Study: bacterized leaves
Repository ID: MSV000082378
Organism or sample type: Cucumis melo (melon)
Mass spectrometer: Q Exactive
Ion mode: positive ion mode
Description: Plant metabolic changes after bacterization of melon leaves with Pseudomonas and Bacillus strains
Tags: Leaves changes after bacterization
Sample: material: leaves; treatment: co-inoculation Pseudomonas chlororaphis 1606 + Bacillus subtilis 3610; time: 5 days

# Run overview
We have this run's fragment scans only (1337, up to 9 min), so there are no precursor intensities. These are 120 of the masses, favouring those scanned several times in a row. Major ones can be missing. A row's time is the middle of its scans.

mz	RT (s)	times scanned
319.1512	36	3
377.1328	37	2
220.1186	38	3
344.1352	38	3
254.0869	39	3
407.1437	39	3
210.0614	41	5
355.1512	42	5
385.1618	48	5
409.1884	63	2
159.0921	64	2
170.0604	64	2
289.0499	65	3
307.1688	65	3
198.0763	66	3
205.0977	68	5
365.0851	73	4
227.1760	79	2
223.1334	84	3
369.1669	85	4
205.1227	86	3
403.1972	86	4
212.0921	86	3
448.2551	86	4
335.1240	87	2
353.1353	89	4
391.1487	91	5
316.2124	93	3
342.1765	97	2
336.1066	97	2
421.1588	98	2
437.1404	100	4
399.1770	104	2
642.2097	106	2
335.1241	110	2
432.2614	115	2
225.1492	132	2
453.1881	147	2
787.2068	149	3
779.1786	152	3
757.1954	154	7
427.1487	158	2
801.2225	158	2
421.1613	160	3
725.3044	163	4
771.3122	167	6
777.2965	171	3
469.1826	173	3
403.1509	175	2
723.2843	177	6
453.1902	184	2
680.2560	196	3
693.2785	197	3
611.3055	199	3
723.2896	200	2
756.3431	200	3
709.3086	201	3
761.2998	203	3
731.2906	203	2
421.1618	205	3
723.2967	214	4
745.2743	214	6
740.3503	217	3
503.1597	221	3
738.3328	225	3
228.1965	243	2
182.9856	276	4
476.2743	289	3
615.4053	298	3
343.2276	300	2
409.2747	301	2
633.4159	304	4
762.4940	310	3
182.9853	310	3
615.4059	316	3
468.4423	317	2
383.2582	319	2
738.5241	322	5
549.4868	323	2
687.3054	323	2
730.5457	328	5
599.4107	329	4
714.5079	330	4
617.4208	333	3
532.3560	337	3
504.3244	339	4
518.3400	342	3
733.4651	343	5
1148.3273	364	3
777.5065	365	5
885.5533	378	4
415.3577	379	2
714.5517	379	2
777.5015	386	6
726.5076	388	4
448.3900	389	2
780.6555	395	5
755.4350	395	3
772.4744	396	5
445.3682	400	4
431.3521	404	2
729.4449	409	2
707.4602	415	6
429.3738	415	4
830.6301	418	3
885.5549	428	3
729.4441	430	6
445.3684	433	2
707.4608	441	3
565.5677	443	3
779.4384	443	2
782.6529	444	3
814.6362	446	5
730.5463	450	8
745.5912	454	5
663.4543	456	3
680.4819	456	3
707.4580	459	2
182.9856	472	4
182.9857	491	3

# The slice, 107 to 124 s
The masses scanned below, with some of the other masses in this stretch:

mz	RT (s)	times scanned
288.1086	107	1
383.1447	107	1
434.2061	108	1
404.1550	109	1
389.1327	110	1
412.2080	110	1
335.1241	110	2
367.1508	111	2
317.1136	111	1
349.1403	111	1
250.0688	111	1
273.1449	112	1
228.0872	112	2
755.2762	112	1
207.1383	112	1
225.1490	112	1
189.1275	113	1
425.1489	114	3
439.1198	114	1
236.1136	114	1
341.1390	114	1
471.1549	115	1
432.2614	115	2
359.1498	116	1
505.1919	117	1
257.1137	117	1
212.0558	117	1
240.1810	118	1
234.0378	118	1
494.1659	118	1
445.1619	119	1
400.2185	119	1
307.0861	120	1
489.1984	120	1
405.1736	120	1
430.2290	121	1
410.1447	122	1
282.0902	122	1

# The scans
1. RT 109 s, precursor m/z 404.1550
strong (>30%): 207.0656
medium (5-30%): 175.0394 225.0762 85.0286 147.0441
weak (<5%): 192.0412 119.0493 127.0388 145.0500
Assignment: C17H26NO10+; most likely C17H22O10 as [M+NH4]+. No structure assigned. Confidence 1.00. Class: Organooxygen compounds.
Peak assignments: m/z 225.0762 C11H13O5+ | m/z 207.0656 C11H11O4+ | m/z 175.0394 C10H7O3+ | m/z 147.0441 C9H7O2+ | m/z 119.0493 C8H7O+ | m/z 85.0286 C4H5O2+
Ranked candidates for C17H22O10 [M+NH4]+: 0.44 Sinapic acid O-glucoside, COc1cc(C=CC(=O)O)cc(OC)c1OC1OC(CO)C(O)C(O)C1O | 0.40 Sinapoylhexoside, COc1cc(C=CC(=O)OC2OC(CO)C(O)C(O)C2O)cc(OC)c1O | 0.16 something else

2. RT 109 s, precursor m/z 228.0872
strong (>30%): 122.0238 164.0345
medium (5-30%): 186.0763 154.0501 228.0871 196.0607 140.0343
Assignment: The ion is C10H14NO5+. Confidence 0.99.
Peak assignments: m/z 228.0871 C10H14NO5+ precursor | m/z 196.0607 C9H10NO4+ (CH4O lost) | m/z 186.0763 C8H12NO4+ (C2H2O lost) | m/z 164.0345 C8H6NO3+ | m/z 154.0501 C7H8NO3+ (C3H6O2 lost) | m/z 140.0343 C6H6NO3+ (C4H8O2 lost) | m/z 122.0238 C6H4NO2+

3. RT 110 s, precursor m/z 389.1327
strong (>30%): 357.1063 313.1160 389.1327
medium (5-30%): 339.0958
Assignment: C17H22N2NaO7+; most likely C17H22N2O7 as [M+Na]+. No structure assigned. This ion alone may not settle the call. Confidence 0.92.
Peak assignments: m/z 389.1327 C17H22N2NaO7+ precursor | m/z 357.1063 C16H18N2NaO6+ (CH4O lost) | m/z 313.1160 C15H18N2NaO4+ (C2H4O3 lost)

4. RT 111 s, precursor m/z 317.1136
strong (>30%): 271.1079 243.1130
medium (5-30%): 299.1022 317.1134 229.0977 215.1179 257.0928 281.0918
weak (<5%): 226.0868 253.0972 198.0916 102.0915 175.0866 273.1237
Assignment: The ion is C16H17N2O5+. Confidence 1.00.
Peak assignments: m/z 317.1134 C16H17N2O5+ precursor | m/z 299.1022 C16H15N2O4+ (H2O lost) | m/z 281.0918 C16H13N2O3+ (2 H2O lost) | m/z 271.1079 C15H15N2O3+ (CH2O2 lost) | m/z 257.0928 C14H13N2O3+ (C2H4O2 lost) | m/z 243.1130 C14H15N2O2+ (C2H2O3 lost) | m/z 229.0977 C13H13N2O2+ (C3H4O3 lost) | m/z 226.0868 C14H12NO2+ (C2H5NO3 lost) | m/z 215.1179 C13H15N2O+

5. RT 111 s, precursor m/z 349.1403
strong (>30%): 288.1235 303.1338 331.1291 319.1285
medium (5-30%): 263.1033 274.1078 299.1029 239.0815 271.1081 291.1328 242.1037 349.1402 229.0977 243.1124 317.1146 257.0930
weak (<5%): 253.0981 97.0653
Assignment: The ion is C17H21N2O6+. Confidence 1.00.
Peak assignments: m/z 349.1402 C17H21N2O6+ precursor | m/z 331.1291 C17H19N2O5+ (H2O lost) | m/z 319.1285 C16H19N2O5+ (CH2O lost) | m/z 317.1146 C16H17N2O5+ (CH4O lost) | m/z 303.1338 C16H19N2O4+ (CH2O2 lost) | m/z 299.1029 C16H15N2O4+ | m/z 288.1235 C16H18NO4+ (CH3NO2 lost) | m/z 274.1078 C15H16NO4+ (C2H5NO2 lost) | m/z 271.1081 C15H15N2O3+ (C2H6O3 lost) | m/z 263.1033 C13H15N2O4+ (C4H6O2 lost) | m/z 257.0930 C14H13N2O3+ (C3H8O3 lost) | m/z 253.0981 C15H13N2O2+ | m/z 243.1124 C14H15N2O2+ | m/z 242.1037 C11H16NO5+ | m/z 239.0815 C14H11N2O2+ | m/z 229.0977 C13H13N2O2+ | m/z 97.0653 C6H9O+

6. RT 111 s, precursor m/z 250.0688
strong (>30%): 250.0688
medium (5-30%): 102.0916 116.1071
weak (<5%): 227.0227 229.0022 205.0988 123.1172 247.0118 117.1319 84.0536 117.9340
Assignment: The ion is C10H13NNaO5+. This ion alone may not settle the call.

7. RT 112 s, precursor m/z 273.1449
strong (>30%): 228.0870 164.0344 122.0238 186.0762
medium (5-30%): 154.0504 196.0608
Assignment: Precursor loses C2H7N to 228.0870. Fragments with one fitting formula: 154.0504 C7H8NO3+. Formula: undetermined. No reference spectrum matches.

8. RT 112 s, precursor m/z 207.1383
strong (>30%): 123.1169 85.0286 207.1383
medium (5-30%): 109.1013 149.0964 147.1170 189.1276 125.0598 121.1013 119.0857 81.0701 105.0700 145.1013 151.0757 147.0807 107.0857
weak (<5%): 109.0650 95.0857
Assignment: The ion is C13H19O2+. May be an in-source fragment. Confidence 0.99.
Peak assignments: m/z 207.1383 C13H19O2+ precursor | m/z 189.1276 C13H17O+ (H2O lost) | m/z 151.0757 C9H11O2+ (C4H8 lost) | m/z 149.0964 C10H13O+ (C3H6O lost) | m/z 147.1170 C11H15+ (C2H4O2 lost) | m/z 147.0807 C10H11O+ (C3H8O lost) | m/z 145.1013 C11H13+ (C2H6O2 lost) | m/z 125.0598 C7H9O2+ (C6H10 lost) | m/z 123.1169 C9H15+ (C4H4O2 lost) | m/z 121.1013 C9H13+ (C4H6O2 lost) | m/z 119.0857 C9H11+ (C4H8O2 lost) | m/z 109.1013 C8H13+ (C5H6O2 lost) | m/z 109.0650 C7H9O+ (C6H10O lost) | m/z 107.0857 C8H11+ | m/z 105.0700 C8H9+ | m/z 95.0857 C7H11+ | m/z 85.0286 C4H5O2+ | m/z 81.0701 C6H9+

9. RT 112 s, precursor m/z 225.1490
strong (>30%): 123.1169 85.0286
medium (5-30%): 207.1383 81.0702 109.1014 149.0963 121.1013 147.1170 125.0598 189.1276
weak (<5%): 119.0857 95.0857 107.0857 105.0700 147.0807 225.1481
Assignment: The ion is C13H21O3+. Confidence 1.00.
Peak assignments: m/z 225.1481 C13H21O3+ precursor | m/z 207.1383 C13H19O2+ (H2O lost) | m/z 189.1276 C13H17O+ (2 H2O lost) | m/z 149.0963 C10H13O+ (C3H8O2 lost) | m/z 147.1170 C11H15+ (C2H6O3 lost) | m/z 125.0598 C7H9O2+ | m/z 123.1169 C9H15+ | m/z 121.1013 C9H13+ | m/z 119.0857 C9H11+ | m/z 109.1014 C8H13+ | m/z 85.0286 C4H5O2+ | m/z 81.0702 C6H9+

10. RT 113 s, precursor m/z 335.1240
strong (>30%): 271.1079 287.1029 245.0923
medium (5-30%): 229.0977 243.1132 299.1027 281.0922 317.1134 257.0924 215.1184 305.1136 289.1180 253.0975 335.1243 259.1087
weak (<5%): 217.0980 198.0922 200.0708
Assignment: The ion is C16H19N2O6+. Confidence 0.99.
Peak assignments: m/z 335.1243 C16H19N2O6+ precursor | m/z 317.1134 C16H17N2O5+ (H2O lost) | m/z 305.1136 C15H17N2O5+ (CH2O lost) | m/z 299.1027 C16H15N2O4+ (2 H2O lost) | m/z 289.1180 C15H17N2O4+ (CH2O2 lost) | m/z 287.1029 C15H15N2O4+ (CH4O2 lost) | m/z 281.0922 C16H13N2O3+ (3 H2O lost) | m/z 271.1079 C15H15N2O3+ (CH2O2 + H2O lost) | m/z 259.1087 C14H15N2O3+ (C2H4O3 lost) | m/z 257.0924 C14H13N2O3+ (C2H6O3 lost) | m/z 253.0975 C15H13N2O2+ | m/z 245.0923 C13H13N2O3+ (C3H6O3 lost) | m/z 243.1132 C14H15N2O2+ (C2H4O4 lost) | m/z 229.0977 C13H13N2O2+ | m/z 217.0980 C12H13N2O2+ | m/z 215.1184 C13H15N2O+ | m/z 198.0922 C13H12NO+

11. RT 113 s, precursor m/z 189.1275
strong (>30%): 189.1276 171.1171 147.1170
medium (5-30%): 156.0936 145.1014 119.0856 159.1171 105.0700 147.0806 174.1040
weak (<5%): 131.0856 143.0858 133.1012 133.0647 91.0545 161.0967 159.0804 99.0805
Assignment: The ion is C13H17O+. Confidence 1.00.
Peak assignments: m/z 189.1276 C13H17O+ precursor | m/z 174.1040 C12H14O+• | m/z 171.1171 C13H15+ (H2O lost) | m/z 161.0967 C11H13O+ (C2H4 lost) | m/z 159.1171 C12H15+ (CH2O lost) | m/z 159.0804 C11H11O+ (C2H6 lost) | m/z 156.0936 C12H12+• | m/z 147.1170 C11H15+ (C2H2O lost) | m/z 147.0806 C10H11O+ (C3H6 lost) | m/z 145.1014 C11H13+ (C2H4O lost) | m/z 143.0858 C11H11+ (C2H6O lost) | m/z 133.1012 C10H13+ (C3H4O lost) | m/z 133.0647 C9H9O+ (C4H8 lost) | m/z 131.0856 C10H11+ (C3H6O lost) | m/z 119.0856 C9H11+ (C4H6O lost) | m/z 105.0700 C8H9+ (C5H8O lost) | m/z 99.0805 C6H11O+ (C7H6 lost) | m/z 91.0545 C7H7+ (C6H10O lost)

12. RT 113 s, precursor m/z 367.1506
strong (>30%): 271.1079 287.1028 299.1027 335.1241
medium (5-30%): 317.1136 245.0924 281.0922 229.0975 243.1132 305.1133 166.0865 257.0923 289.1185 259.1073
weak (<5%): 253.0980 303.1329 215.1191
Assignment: Elutes with scan 3, and the two masses fit one molecule, C17H22N2O7, as [M+Na]+ there and [M+H]+ here. The ion is then C17H23N2O7+.
Peak assignments: m/z 335.1241 C16H19N2O6+ (CH4O lost) | m/z 317.1136 C16H17N2O5+ | m/z 305.1133 C15H17N2O5+ (C2H6O2 lost) | m/z 299.1027 C16H15N2O4+ | m/z 289.1185 C15H17N2O4+ (C2H6O3 lost) | m/z 287.1028 C15H15N2O4+ | m/z 281.0922 C16H13N2O3+ | m/z 271.1079 C15H15N2O3+ | m/z 259.1073 C14H15N2O3+ | m/z 257.0923 C14H13N2O3+ | m/z 245.0924 C13H13N2O3+ | m/z 243.1132 C14H15N2O2+ | m/z 229.0975 C13H13N2O2+ | m/z 166.0865 C9H12NO2+

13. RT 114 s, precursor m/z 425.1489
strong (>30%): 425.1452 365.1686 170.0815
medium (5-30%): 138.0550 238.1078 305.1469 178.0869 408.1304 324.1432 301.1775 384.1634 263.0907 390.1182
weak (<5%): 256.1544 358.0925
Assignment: Fragments with one fitting formula: 170.0815 C8H12NO3+, 138.0550 C7H8NO2+. Formula: undetermined. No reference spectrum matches.

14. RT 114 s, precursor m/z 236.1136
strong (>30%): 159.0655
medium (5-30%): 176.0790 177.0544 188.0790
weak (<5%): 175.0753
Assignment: The ion is C9H18NO6+. This scan alone may not settle the call. Confidence 0.90.
Peak assignments: m/z 159.0655 C7H11O4+ (C2H7NO2 lost)
Ranked candidates for C9H14O6 [M+NH4]+: 0.34 triacetin, CC(=O)OCC(COC(C)=O)OC(C)=O | 0.66 something else

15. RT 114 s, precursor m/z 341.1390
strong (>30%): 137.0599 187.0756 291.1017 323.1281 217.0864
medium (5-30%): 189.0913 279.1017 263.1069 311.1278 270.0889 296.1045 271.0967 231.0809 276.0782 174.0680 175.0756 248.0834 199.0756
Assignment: The ion is C20H21O5+. Confidence 1.00.
Peak assignments: m/z 323.1281 C20H19O4+ (H2O lost) | m/z 311.1278 C19H19O4+ (CH2O lost) | m/z 296.1045 C18H16O4+• | m/z 291.1017 C19H15O3+ | m/z 279.1017 C18H15O3+ (C2H6O2 lost) | m/z 276.0782 C18H12O3+• | m/z 271.0967 C16H15O4+ (C4H6O lost) | m/z 270.0889 C16H14O4+• | m/z 263.1069 C18H15O2+ (C2H6O3 lost) | m/z 231.0809 C17H11O+ | m/z 217.0864 C13H13O3+ | m/z 199.0756 C13H11O2+ | m/z 189.0913 C12H13O2+ | m/z 187.0756 C12H11O2+ | m/z 175.0756 C11H11O2+ | m/z 174.0680 C11H10O2+• | m/z 137.0599 C8H9O2+

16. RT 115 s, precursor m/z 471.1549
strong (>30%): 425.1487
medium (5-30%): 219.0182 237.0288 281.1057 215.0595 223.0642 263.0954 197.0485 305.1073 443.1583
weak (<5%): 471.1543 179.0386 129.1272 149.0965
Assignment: Precursor loses CH2O2 to 425.1487. Tentative formulas, best first: C19H27N4O8S+ 0.20. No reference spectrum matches.

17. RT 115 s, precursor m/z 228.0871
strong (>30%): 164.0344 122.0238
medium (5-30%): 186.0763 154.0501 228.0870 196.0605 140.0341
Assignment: The ion is C10H14NO5+. Confidence 0.99.
Peak assignments: m/z 228.0870 C10H14NO5+ precursor | m/z 196.0605 C9H10NO4+ (CH4O lost) | m/z 186.0763 C8H12NO4+ (C2H2O lost) | m/z 164.0344 C8H6NO3+ | m/z 154.0501 C7H8NO3+ (C3H6O2 lost) | m/z 140.0341 C6H6NO3+ (C4H8O2 lost) | m/z 122.0238 C6H4NO2+

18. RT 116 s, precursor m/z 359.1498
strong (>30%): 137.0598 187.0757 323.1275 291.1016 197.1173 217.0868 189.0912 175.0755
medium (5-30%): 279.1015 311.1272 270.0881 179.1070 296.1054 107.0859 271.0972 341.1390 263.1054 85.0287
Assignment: C20H22O6, [M+H]+: pinoresinol or an isomer (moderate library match). COc1cc(C2OCC3C(c4ccc(O)c(OC)c4)OCC23)ccc1O. Class: Lignans, neolignans and related compounds > Furanoid lignans.
Peak assignments: m/z 341.1390 C20H21O5+ (H2O lost) | m/z 323.1275 C20H19O4+ (2 H2O lost) | m/z 311.1272 C19H19O4+ (CH4O2 lost) | m/z 296.1054 C18H16O4+• | m/z 291.1016 C19H15O3+ | m/z 279.1015 C18H15O3+ | m/z 271.0972 C16H15O4+ (C4H8O2 lost) | m/z 270.0881 C16H14O4+• | m/z 217.0868 C13H13O3+ | m/z 189.0912 C12H13O2+ | m/z 187.0757 C12H11O2+ | m/z 175.0755 C11H11O2+ | m/z 137.0598 C8H9O2+

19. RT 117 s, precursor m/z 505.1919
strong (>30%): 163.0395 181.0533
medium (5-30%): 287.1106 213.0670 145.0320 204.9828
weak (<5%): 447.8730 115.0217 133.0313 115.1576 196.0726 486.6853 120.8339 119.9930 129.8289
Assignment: Tentative formulas, best first: C27H29N4O4S+ 0.08. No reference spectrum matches.

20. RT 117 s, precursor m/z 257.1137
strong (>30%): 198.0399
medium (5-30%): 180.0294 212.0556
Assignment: The ion is C11H17N2O5+. Confidence 0.96.
Peak assignments: m/z 212.0556 C9H10NO5+ (C2H7N lost) | m/z 198.0399 C8H8NO5+ (C3H9N lost) | m/z 180.0294 C8H6NO4+

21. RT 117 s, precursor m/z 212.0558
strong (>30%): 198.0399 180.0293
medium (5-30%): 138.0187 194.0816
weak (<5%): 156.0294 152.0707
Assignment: C9H10NO5+; most likely C9H9NO5 as [M+H]+. No structure assigned. Confidence 0.93.
Peak assignments: m/z 198.0399 C8H8NO5+ (CH2 lost) | m/z 180.0293 C8H6NO4+ (CH4O lost) | m/z 156.0294 C6H6NO4+ (C3H4O lost) | m/z 138.0187 C6H4NO3+ (C3H6O2 lost)
Ranked candidates for C9H9NO5 [M+H]+: 0.07 COC(=O)c1cc(C(C)=O)c(=O)[nH]c1O (in silico) | 0.07 dimethyl 4-oxo-1H-pyridine-2,6-dicarboxylate, COC(=O)c1cc(=O)cc(C(=O)OC)[nH]1 | 0.03 dimethyl 4-oxo-1H-pyridine-2,5-dicarboxylate, COC(=O)c1cc(=O)c(C(=O)OC)c[nH]1 | 0.83 something else

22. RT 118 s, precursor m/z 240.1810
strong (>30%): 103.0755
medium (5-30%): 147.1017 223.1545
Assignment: Best structure, with high confidence: Tetraglyme, COCCOCCOCCOCCOC (C10H22O5, [M+NH4]+). Confidence 0.97. Class: Organooxygen compounds.
Peak assignments: m/z 223.1545 C10H23O5+ (NH3 lost) | m/z 147.1017 C7H15O3+ | m/z 103.0755 C5H11O2+
Ranked candidates for C10H22O5 [M+NH4]+: 0.97 Tetraglyme, COCCOCCOCCOCCOC | 0.03 something else

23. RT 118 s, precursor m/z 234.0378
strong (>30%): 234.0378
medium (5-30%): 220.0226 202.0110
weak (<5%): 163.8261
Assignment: Elutes with scan 21, and the two masses fit one molecule, C9H9NO5, as [M+H]+ there and [M+Na]+ here. The ion is then C9H9NNaO5+.
Peak assignments: m/z 234.0378 C9H9NNaO5+ precursor | m/z 220.0226 C8H7NNaO5+ (CH2 lost) | m/z 202.0110 C8H5NNaO4+ (CH4O lost)
Ranked candidates for C9H9NO5 [M+Na]+: 0.08 dimethyl 4-oxo-1H-pyridine-2,6-dicarboxylate, COC(=O)c1cc(=O)cc(C(=O)OC)[nH]1 | 0.05 methyl 2-hydroxy-5-methyl-3-nitrobenzoate, COC(=O)c1cc(C)cc([N+](=O)[O-])c1O | 0.05 dimethyl 6-oxo-1H-pyridine-2,5-dicarboxylate, COC(=O)c1ccc(C(=O)OC)c(=O)[nH]1 | 0.82 something else

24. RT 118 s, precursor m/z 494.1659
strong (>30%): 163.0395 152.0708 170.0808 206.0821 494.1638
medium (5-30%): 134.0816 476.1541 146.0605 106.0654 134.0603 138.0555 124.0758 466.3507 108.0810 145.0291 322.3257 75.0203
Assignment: C23H28NO11+; most likely C23H27NO11 as [M+H]+. No structure assigned. Confidence 0.87.
Peak assignments: m/z 494.1638 C23H28NO11+ precursor | m/z 476.1541 C23H26NO10+ (H2O lost) | m/z 206.0821 C11H12NO3+ | m/z 170.0808 C8H12NO3+ | m/z 163.0395 C9H7O3+ | m/z 152.0708 C8H10NO2+ | m/z 146.0605 C9H8NO+ | m/z 145.0291 C9H5O2+ | m/z 138.0555 C7H8NO2+ | m/z 134.0816 C5H12NO3+ | m/z 134.0603 C8H8NO+ | m/z 124.0758 C7H10NO+ | m/z 108.0810 C7H10N+ | m/z 106.0654 C7H8N+
Ranked candidates for C23H27NO11 [M+H]+: 0.13 Cc1ncc(COC2OC(COC(=O)C=Cc3ccc(O)c(O)c3)C(O)C(O)C2O)c(CO)c1O (in silico) | 0.87 something else

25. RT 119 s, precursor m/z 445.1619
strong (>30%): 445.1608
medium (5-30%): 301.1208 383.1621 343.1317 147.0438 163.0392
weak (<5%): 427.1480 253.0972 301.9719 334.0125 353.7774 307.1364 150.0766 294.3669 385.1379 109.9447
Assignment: C17H30N2NaO8S+; most likely C17H30N2O8S as [M+Na]+. No structure assigned. This ion alone may not settle the call. Confidence 0.90.
Peak assignments: m/z 445.1608 C17H30N2NaO8S+ precursor | m/z 383.1621 C16H28N2NaO5S+ (CH2O3 lost) | m/z 307.1364 C11H24NaO8+ | m/z 163.0392 C9H7O3+ | m/z 150.0766 C5H12NO4+ | m/z 147.0438 C9H7O2+

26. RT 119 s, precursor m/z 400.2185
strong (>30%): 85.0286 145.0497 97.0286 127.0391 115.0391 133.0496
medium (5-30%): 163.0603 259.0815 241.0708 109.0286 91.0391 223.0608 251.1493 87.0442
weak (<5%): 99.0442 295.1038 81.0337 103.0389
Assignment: C16H34NO10+; most likely C16H30O10 as [M+NH4]+. No structure assigned. Confidence 1.00. Class: Fatty Acyls.
Peak assignments: m/z 251.1493 C11H23O6+ | m/z 163.0603 C6H11O5+ | m/z 145.0497 C6H9O4+ | m/z 133.0496 C5H9O4+ | m/z 127.0391 C6H7O3+ | m/z 115.0391 C5H7O3+ | m/z 109.0286 C6H5O2+ | m/z 99.0442 C5H7O2+ | m/z 97.0286 C5H5O2+ | m/z 91.0391 C3H7O3+ | m/z 87.0442 C4H7O2+ | m/z 85.0286 C4H5O2+
Ranked candidates for C16H30O10 [M+NH4]+: 0.13 CC(C)CCOC1OC(COC2OCC(O)C(O)C2O)C(O)C(O)C1O | 0.07 CCCCCOC1OC(COC2OCC(O)C(O)C2O)C(O)C(O)C1O (in silico) | 0.80 something else

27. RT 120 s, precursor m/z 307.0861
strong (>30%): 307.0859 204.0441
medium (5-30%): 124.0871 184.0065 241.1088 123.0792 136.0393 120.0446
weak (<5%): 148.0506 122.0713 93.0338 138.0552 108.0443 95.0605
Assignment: Likely Cc1cc(C)nc(NS(=O)(=O)c2ccc(NC=O)cc2)n1 (C13H14N4O3S, [M+H]+). Confidence 0.73. Class: Benzene and substituted derivatives.
Peak assignments: m/z 307.0859 C13H15N4O3S+ precursor | m/z 241.1088 C13H13N4O+ (H2O2S lost) | m/z 204.0441 C6H10N3O3S+ | m/z 184.0065 C7H6NO3S+ | m/z 148.0506 C7H6N3O+ | m/z 138.0552 C7H8NO2+ | m/z 136.0393 C7H6NO2+ | m/z 124.0871 C6H10N3+ | m/z 123.0792 C6H9N3+• | m/z 122.0713 C6H8N3+ | m/z 120.0446 C7H6NO+ | m/z 108.0443 C6H6NO+ | m/z 95.0605 C5H7N2+ | m/z 93.0338 C6H5O+
Ranked candidates for C13H14N4O3S [M+H]+: 0.73 Cc1cc(C)nc(NS(=O)(=O)c2ccc(NC=O)cc2)n1 | 0.27 something else

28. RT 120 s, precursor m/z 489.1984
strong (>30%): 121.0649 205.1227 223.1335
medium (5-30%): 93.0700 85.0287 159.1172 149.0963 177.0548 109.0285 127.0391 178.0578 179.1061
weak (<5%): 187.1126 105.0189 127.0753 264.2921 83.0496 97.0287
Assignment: C22H33O12+; most likely C22H32O12 as [M+H]+. No structure assigned. Confidence 0.74.
Peak assignments: m/z 223.1335 C13H19O3+ | m/z 205.1227 C13H17O2+ | m/z 187.1126 C13H15O+ | m/z 179.1061 C11H15O2+ | m/z 177.0548 C10H9O3+ | m/z 159.1172 C12H15+ | m/z 149.0963 C10H13O+ | m/z 127.0753 C7H11O2+ | m/z 127.0391 C6H7O3+ | m/z 121.0649 C8H9O+ | m/z 109.0285 C6H5O2+ | m/z 105.0189 C3H5O4+ | m/z 93.0700 C7H9+ | m/z 85.0287 C4H5O2+

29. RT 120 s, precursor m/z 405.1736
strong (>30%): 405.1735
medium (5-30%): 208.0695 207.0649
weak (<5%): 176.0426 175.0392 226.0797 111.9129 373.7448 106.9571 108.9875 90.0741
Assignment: Elutes with scan 26, and together they fit one molecule, C16H30O10, as [M+NH4]+ there and [M+Na]+ here. So this ion is probably C16H30NaO10+.

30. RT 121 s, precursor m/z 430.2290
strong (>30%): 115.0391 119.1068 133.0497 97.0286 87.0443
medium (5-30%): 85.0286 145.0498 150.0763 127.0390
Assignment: C17H36NO11+; most likely C17H32O11 as [M+NH4]+. No structure assigned. Confidence 0.97. Class: Fatty Acyls.
Peak assignments: m/z 150.0763 C5H12NO4+ | m/z 145.0498 C6H9O4+ | m/z 133.0497 C5H9O4+ | m/z 127.0390 C6H7O3+ | m/z 119.1068 C6H15O2+ | m/z 115.0391 C5H7O3+ | m/z 97.0286 C5H5O2+ | m/z 87.0443 C4H7O2+ | m/z 85.0286 C4H5O2+

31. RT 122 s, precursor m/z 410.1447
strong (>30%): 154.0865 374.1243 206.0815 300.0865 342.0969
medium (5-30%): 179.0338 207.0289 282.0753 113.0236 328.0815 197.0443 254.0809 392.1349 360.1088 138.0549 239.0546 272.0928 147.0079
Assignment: Ion formula probably C19H24NO9+. This ion alone may not settle the call. Confidence 0.55.
Peak assignments: m/z 392.1349 C19H22NO8+ (H2O lost) | m/z 374.1243 C19H20NO7+ (2 H2O lost) | m/z 360.1088 C18H18NO7+ | m/z 342.0969 C18H16NO6+ | m/z 328.0815 C17H14NO6+ | m/z 300.0865 C16H14NO5+ | m/z 282.0753 C16H12NO4+ | m/z 272.0928 C15H14NO4+ | m/z 239.0546 C11H11O6+ | m/z 207.0289 C10H7O5+ | m/z 206.0815 C11H12NO3+ | m/z 197.0443 C9H9O5+ | m/z 179.0338 C9H7O4+ | m/z 154.0865 C8H12NO2+ | m/z 138.0549 C7H8NO2+ | m/z 113.0236 C5H5O3+

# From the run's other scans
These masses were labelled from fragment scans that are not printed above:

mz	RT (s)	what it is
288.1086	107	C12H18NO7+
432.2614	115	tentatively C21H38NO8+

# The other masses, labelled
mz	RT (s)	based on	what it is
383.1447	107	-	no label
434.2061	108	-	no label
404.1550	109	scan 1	probably C17H22O10 [M+NH4]+
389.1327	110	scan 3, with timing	probably [M+Na]+ of the molecule that gives 367.1508 (C17H22N2O7)
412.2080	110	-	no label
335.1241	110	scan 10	C16H19N2O6+
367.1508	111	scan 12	probably C17H22N2O7 [M+H]+
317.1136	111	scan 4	C16H17N2O5+
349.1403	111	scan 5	C17H21N2O6+
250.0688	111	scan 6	probably C10H13NNaO5+
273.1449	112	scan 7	no label
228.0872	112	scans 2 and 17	C10H14NO5+
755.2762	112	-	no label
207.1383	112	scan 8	C13H19O2+
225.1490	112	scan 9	C13H21O3+
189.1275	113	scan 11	C13H17O+
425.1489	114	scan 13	no label
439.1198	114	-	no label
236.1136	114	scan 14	probably C9H18NO6+
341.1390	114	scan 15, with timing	probably [M+H-H2O]+ of the molecule that gives 359.1498 (tentatively pinoresinol or an isomer)
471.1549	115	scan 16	no label
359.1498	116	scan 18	tentatively pinoresinol or an isomer, C20H22O6 [M+H]+
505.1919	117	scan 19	no label
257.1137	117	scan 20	C11H17N2O5+
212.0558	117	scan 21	probably C9H9NO5 [M+H]+
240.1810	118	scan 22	Tetraglyme, C10H22O5 [M+NH4]+, usually a lab contaminant
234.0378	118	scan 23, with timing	probably [M+Na]+ of the molecule that gives 212.0558 (C9H9NO5)
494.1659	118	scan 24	probably C23H27NO11 [M+H]+
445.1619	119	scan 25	probably C17H30N2O8S [M+Na]+
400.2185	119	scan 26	probably C16H30O10 [M+NH4]+
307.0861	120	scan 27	likely Cc1cc(C)nc(NS(=O)(=O)c2ccc(NC=O)cc2)n1, C13H14N4O3S [M+H]+
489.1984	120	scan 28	probably C22H32O12 [M+H]+
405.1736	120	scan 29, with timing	probably [M+Na]+ of the molecule that gives 400.2185 (C16H30O10)
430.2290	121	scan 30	probably C17H32O11 [M+NH4]+
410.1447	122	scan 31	tentatively C19H24NO9+
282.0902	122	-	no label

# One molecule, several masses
- At 111 s, 2 masses probably come from one molecule, C17H22N2O7: 367.1508 [M+H]+ and 389.1327 [M+Na]+.
- At 116 s, 2 masses probably come from one molecule, tentatively pinoresinol or an isomer (C20H22O6): 359.1498 [M+H]+ and 341.1390 [M+H-H2O]+.
- At 117 s, 2 masses probably come from one molecule, C9H9NO5: 212.0558 [M+H]+ and 234.0378 [M+Na]+.
- At 119 s, 2 masses probably come from one molecule, C16H30O10: 400.2185 [M+NH4]+ and 405.1736 [M+Na]+.